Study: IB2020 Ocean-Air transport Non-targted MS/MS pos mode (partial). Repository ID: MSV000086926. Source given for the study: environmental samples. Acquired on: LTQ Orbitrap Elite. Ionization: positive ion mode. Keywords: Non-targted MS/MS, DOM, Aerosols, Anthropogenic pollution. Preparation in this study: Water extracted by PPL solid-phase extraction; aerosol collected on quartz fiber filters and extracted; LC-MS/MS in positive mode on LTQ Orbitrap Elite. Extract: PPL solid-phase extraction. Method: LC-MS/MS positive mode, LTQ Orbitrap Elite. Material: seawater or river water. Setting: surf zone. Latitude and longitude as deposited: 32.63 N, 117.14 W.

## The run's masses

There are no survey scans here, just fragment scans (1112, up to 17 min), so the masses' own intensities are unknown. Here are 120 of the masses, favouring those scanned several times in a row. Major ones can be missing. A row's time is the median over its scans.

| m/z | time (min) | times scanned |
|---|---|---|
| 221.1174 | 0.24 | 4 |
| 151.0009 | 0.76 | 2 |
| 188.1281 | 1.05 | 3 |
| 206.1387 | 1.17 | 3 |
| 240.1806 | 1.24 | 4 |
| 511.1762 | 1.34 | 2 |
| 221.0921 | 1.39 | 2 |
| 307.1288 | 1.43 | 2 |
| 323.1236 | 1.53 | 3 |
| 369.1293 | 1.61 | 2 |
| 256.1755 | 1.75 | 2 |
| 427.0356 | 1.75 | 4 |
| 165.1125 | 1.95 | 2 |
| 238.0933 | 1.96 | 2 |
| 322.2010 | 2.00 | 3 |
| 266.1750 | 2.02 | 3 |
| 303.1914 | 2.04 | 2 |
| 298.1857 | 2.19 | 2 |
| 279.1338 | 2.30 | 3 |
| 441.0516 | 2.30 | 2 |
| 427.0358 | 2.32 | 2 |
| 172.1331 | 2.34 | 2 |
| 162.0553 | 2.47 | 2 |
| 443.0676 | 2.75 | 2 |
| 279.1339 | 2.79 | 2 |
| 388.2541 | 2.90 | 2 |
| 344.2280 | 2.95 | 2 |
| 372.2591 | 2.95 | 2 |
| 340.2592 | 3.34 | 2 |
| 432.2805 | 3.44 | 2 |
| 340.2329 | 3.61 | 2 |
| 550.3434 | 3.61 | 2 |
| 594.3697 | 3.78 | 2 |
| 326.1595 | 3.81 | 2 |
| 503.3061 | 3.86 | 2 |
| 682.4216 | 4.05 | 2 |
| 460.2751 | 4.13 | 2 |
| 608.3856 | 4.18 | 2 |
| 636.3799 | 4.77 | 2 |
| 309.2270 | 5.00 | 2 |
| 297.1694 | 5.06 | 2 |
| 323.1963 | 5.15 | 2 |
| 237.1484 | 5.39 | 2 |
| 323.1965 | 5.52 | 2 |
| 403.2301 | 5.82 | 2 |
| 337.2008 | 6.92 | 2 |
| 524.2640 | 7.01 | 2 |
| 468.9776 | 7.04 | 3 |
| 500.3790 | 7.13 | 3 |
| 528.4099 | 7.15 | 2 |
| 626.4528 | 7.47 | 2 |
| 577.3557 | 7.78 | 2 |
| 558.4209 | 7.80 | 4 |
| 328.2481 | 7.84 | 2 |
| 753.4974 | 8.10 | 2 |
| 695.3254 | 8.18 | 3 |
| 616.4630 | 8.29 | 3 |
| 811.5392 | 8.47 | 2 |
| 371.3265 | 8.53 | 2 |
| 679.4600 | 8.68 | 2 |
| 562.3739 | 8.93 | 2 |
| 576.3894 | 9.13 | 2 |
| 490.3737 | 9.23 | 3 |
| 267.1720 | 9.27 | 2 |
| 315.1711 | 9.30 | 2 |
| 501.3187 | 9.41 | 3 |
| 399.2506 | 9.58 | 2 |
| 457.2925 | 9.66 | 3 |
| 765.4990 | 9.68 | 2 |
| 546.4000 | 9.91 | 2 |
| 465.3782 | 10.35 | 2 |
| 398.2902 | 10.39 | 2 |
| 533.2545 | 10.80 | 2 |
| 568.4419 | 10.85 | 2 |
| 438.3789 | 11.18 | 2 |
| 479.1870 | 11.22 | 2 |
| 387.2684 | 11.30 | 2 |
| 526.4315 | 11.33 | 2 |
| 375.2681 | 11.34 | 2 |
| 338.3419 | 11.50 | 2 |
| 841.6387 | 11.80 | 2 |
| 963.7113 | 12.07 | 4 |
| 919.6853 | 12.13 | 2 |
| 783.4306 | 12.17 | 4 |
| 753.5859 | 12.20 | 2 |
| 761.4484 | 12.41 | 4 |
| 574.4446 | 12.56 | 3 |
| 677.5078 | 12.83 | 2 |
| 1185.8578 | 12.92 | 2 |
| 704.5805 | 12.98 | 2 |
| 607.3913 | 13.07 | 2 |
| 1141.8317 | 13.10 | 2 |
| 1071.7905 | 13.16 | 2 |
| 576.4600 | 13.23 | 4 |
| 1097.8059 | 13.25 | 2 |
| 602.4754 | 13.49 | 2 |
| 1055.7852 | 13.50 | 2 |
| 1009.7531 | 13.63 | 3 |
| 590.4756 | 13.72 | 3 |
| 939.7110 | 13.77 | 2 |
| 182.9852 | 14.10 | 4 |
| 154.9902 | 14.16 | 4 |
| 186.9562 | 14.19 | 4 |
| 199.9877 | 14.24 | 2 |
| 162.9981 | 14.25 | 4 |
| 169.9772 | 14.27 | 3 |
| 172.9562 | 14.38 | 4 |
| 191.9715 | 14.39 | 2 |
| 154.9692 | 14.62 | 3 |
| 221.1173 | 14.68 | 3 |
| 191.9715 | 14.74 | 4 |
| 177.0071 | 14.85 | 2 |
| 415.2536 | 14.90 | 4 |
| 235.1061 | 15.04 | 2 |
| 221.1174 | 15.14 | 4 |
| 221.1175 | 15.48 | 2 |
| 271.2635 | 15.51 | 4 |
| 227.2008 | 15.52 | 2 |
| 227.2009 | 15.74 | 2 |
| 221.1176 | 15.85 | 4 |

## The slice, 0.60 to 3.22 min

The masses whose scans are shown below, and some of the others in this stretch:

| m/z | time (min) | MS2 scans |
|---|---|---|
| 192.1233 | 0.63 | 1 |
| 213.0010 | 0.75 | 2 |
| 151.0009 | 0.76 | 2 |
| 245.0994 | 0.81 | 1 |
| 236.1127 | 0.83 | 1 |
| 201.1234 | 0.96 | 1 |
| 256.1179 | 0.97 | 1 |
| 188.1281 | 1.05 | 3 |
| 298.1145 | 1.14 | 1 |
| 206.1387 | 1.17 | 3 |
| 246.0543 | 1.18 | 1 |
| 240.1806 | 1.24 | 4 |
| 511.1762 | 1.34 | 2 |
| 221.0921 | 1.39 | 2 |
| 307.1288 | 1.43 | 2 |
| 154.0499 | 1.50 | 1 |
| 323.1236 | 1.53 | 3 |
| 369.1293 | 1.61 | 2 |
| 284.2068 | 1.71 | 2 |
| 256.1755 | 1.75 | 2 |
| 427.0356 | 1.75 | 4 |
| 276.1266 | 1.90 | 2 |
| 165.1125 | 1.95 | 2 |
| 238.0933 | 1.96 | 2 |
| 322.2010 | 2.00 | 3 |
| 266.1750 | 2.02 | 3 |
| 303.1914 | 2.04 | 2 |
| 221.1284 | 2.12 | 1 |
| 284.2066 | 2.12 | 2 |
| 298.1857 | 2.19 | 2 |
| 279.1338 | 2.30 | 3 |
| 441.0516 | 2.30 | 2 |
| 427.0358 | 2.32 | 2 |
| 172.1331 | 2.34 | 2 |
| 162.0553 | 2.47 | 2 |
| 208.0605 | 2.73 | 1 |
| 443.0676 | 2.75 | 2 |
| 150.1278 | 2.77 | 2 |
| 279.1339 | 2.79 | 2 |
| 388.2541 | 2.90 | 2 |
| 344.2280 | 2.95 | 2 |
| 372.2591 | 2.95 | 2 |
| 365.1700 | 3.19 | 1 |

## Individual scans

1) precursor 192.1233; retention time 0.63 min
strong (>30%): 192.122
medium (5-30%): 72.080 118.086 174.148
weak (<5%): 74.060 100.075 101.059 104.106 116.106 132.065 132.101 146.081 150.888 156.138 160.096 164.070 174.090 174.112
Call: Ion C8H18NO4+, likely [M+H]+ of C8H17NO4; structure open. Estimated probability 0.90.
Assigned peaks:
192.122 precursor
174.112 C8H16NO3+ (loss of H2O)
160.096 C7H14NO3+ (loss of CH4O)
146.081 C6H12NO3+ (loss of C2H6O)
132.065 C5H10NO3+ (loss of C3H8O)
118.086 C5H12NO2+ (loss of C3H6O2)
104.106 C5H14NO+ (loss of C3H4O3)
72.080 C4H10N+

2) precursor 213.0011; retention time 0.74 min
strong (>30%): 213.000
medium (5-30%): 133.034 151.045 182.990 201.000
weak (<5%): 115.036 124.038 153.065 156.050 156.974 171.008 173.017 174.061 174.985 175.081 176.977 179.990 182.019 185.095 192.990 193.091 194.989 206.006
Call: Losses from the precursor: CH2O to 182.990, HPO3 to 133.034. No confident formula. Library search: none.

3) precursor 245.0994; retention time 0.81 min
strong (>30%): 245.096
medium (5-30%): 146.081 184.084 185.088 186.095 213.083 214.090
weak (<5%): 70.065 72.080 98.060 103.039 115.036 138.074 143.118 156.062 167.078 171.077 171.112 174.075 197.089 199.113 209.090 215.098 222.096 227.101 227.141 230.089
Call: Fragments with one fitting formula: 174.075 C7H12NO4+, 171.112 C8H15N2O2+, 103.039 C4H7O3+, 72.080 C4H10N+, 70.065 C4H8N+. No confident formula. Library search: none.

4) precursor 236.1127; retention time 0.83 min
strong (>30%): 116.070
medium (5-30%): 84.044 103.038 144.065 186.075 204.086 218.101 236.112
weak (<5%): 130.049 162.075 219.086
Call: Ion C9H18NO6+, likely [M+H]+ of C9H17NO6; structure open. Estimated probability 0.99.
Assigned peaks:
236.112 precursor
218.101 C9H16NO5+ (loss of H2O)
204.086 C8H14NO5+ (loss of CH4O)
186.075 C8H12NO4+
162.075 C6H12NO4+ (loss of C3H6O2)
144.065 C6H10NO3+ (loss of C3H8O3)
130.049 C5H8NO3+
116.070 C5H10NO2+
103.038 C4H7O3+
84.044 C4H6NO+
Chance of each structure for C9H17NO6 [M+H]+:
COC(=O)CCC(N)C(=O)OCC(O)CO (in silico) 0.14
not listed 0.86

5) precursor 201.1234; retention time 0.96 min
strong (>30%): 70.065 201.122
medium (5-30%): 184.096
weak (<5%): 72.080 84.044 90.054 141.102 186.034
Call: Ion C9H17N2O3+, likely [M+H]+ of C9H16N2O3; structure open. Estimated probability 0.86.
Assigned peaks:
201.122 precursor
184.096 C9H14NO3+ (loss of NH3)
70.065 C4H8N+

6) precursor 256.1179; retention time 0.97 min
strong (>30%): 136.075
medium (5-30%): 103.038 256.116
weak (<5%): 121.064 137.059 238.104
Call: Ion C12H18NO5+, likely [M+H]+ of C12H17NO5; structure open. Estimated probability 0.96.
Assigned peaks:
256.116 precursor
136.075 C8H10NO+
103.038 C4H7O3+
Chance of each structure for C12H17NO5 [M+H]+:
NC(Cc1ccc(O)cc1)C(=O)OCC(O)CO 0.26
1,2-dihydroxypropyl 2-amino-3-(3-hydroxyphenyl)propanoate, CC(O)C(O)OC(=O)C(N)Cc1cccc(O)c1 0.04
NC(Cc1ccc(O)cc1)C(=O)OC(CO)CO (in silico) 0.04
not listed 0.66

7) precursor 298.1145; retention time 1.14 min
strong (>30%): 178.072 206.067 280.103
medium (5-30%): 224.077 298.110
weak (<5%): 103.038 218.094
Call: Ion formula C11H16N5O5+; adduct and structure open. Estimated probability 1.00.
Assigned peaks:
298.110 precursor
280.103 C11H14N5O4+ (loss of H2O)
224.077 C8H10N5O3+ (loss of C3H6O2)
206.067 C8H8N5O2+ (loss of C3H8O3)
178.072 C7H8N5O+

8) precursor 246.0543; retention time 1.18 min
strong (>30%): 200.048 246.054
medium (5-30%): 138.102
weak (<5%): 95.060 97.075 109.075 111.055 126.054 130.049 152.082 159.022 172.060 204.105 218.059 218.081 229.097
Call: Ion C8H12N3O4S+; neutral C8H11N3O4S, RDBE 5; structure open.
Assigned peaks:
246.054 precursor
218.059 C7H12N3O3S+ (loss of CO)
200.048 C7H10N3O2S+ (loss of CH2O2)
172.060 C7H10NO4+ (loss of CH2N2S)
159.022 C5H7N2O2S+ (loss of C3H5NO2)
152.082 C7H10N3O+ (loss of CH2O3S)
138.102 C7H12N3+
111.055 C5H7N2O+
95.060 C5H7N2+

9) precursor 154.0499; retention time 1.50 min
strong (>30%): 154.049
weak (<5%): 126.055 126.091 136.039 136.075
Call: Ion C7H8NO3+, likely [M+H]+ of C7H7NO3; structure open. Estimated probability 0.90.
Assigned peaks:
154.049 precursor
136.039 C7H6NO2+ (loss of H2O)
126.055 C6H8NO2+ (loss of CO)
Chance of each structure for C7H7NO3 [M+H]+:
5-hydroxy-6-methylpyridine-3-carboxylic acid, Cc1ncc(C(=O)O)cc1O 0.07
4-hydroxy-5-(methylamino)cyclohexa-3,5-diene-1,2-dione, CNC1=CC(=O)C(=O)C=C1O 0.04
1,3a,4,6-tetrahydropyrano[4,3-b]pyrrole-2,3-dione, O=C1NC2=CCOCC2C1=O 0.03
not listed 0.86

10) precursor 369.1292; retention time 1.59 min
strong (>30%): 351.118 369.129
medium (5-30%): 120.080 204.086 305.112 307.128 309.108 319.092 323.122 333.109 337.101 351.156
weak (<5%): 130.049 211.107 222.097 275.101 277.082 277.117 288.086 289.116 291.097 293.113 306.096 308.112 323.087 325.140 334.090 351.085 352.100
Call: Ion C16H21N2O8+, likely [M+H]+ of C16H20N2O8; structure open. Estimated probability 0.83.
Assigned peaks:
369.129 precursor
352.100 C16H18NO8+ (loss of NH3)
351.118 C16H19N2O7+ (loss of H2O)
337.101 C15H17N2O7+ (loss of CH4O)
323.122 C15H19N2O6+ (loss of CH2O2)
319.092 C15H15N2O6+
307.128 C15H19N2O5+ (loss of CH2O3)
305.112 C15H17N2O5+ (loss of CH2O2 + H2O)
291.097 C14H15N2O5+ (loss of C2H6O3)
222.097 C8H16NO6+
204.086 C8H14NO5+
120.080 C8H10N+

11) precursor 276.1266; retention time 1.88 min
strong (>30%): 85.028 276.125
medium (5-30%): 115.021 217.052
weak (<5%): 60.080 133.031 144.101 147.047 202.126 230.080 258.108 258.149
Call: Tentative composition C12H22NO4S+. Estimated probability 0.88.
Assigned peaks:
276.125 precursor
217.052 C9H13O4S+ (loss of C3H9N)
144.101 C7H14NO2+
115.021 C5H7OS+
85.028 C4H5O2+
60.080 C3H10N+

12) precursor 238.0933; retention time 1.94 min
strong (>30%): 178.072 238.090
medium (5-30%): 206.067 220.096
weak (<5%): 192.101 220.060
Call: Tentative composition C9H12N5O3+. Estimated probability 0.67.
Assigned peaks:
238.090 precursor
206.067 C8H8N5O2+ (loss of CH4O)
178.072 C7H8N5O+ (loss of C2H4O2)

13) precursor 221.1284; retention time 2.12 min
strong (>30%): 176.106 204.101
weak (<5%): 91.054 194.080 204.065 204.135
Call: Ion formula C12H17N2O2+; adduct and structure open. Estimated probability 1.00.
Assigned peaks:
204.101 C12H14NO2+ (loss of NH3)
176.106 C11H14NO+ (loss of CH3NO)

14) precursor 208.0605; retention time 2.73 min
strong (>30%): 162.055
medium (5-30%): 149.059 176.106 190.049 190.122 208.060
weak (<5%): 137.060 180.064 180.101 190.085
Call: Ion C10H10NO4+, likely [M+H]+ of C10H9NO4; structure open. Estimated probability 0.96.
Assigned peaks:
208.060 precursor
190.049 C10H8NO3+ (loss of H2O)
162.055 C9H8NO2+ (loss of CH2O2)
149.059 C9H9O2+ (loss of CHNO2)

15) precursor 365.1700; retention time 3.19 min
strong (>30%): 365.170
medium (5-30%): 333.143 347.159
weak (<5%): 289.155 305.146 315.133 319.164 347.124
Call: Ion C18H25N2O6+, likely [M+H]+ of C18H24N2O6; structure open. Estimated probability 0.78.
Assigned peaks:
365.170 precursor
347.159 C18H23N2O5+ (loss of H2O)
333.143 C17H21N2O5+ (loss of CH4O)
319.164 C17H23N2O4+ (loss of CH2O2)
315.133 C17H19N2O4+

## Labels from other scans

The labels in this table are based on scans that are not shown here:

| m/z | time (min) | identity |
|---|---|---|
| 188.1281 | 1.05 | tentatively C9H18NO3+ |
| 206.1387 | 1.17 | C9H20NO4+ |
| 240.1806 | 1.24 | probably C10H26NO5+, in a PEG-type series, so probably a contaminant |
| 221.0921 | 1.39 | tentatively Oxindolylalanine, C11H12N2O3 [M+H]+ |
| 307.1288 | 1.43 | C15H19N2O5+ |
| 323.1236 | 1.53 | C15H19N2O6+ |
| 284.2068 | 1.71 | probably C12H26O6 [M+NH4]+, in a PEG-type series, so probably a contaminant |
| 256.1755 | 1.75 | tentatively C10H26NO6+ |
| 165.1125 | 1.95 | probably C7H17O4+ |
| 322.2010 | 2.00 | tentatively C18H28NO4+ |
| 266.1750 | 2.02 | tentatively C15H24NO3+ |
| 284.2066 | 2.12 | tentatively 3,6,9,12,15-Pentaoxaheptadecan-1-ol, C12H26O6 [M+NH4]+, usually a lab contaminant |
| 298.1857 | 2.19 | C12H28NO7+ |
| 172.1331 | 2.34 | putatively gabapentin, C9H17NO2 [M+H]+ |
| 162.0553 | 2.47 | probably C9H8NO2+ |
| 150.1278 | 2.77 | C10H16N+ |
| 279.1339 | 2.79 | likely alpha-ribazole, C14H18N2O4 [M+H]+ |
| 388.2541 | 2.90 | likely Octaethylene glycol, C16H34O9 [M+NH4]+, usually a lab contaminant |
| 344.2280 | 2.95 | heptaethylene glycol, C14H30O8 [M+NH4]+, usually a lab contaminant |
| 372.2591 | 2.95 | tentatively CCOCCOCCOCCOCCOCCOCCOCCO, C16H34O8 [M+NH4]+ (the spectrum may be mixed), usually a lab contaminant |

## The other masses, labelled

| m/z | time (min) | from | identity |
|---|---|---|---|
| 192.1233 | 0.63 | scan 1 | probably C8H17NO4 [M+H]+ |
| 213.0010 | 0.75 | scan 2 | unlabelled |
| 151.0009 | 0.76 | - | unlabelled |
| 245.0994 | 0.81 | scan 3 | unlabelled |
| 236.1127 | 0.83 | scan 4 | probably C9H17NO6 [M+H]+ |
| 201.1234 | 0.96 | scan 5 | probably C9H16N2O3 [M+H]+ |
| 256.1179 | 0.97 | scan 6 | probably C12H17NO5 [M+H]+ |
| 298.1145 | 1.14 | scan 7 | C11H16N5O5+ |
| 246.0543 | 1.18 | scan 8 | C8H12N3O4S+ |
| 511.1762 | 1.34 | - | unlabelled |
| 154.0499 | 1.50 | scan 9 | probably C7H7NO3 [M+H]+ |
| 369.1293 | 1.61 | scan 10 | probably C16H20N2O8 [M+H]+ |
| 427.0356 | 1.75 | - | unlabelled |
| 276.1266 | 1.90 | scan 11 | tentatively C12H22NO4S+ |
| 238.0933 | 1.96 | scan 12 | tentatively C9H12N5O3+ |
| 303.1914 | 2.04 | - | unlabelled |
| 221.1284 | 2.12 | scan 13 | C12H17N2O2+ |
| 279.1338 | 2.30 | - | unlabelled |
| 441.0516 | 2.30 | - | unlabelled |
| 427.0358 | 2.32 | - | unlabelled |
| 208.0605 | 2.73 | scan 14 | probably C10H9NO4 [M+H]+ |
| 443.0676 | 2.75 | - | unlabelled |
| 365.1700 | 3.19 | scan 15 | probably C18H24N2O6 [M+H]+ |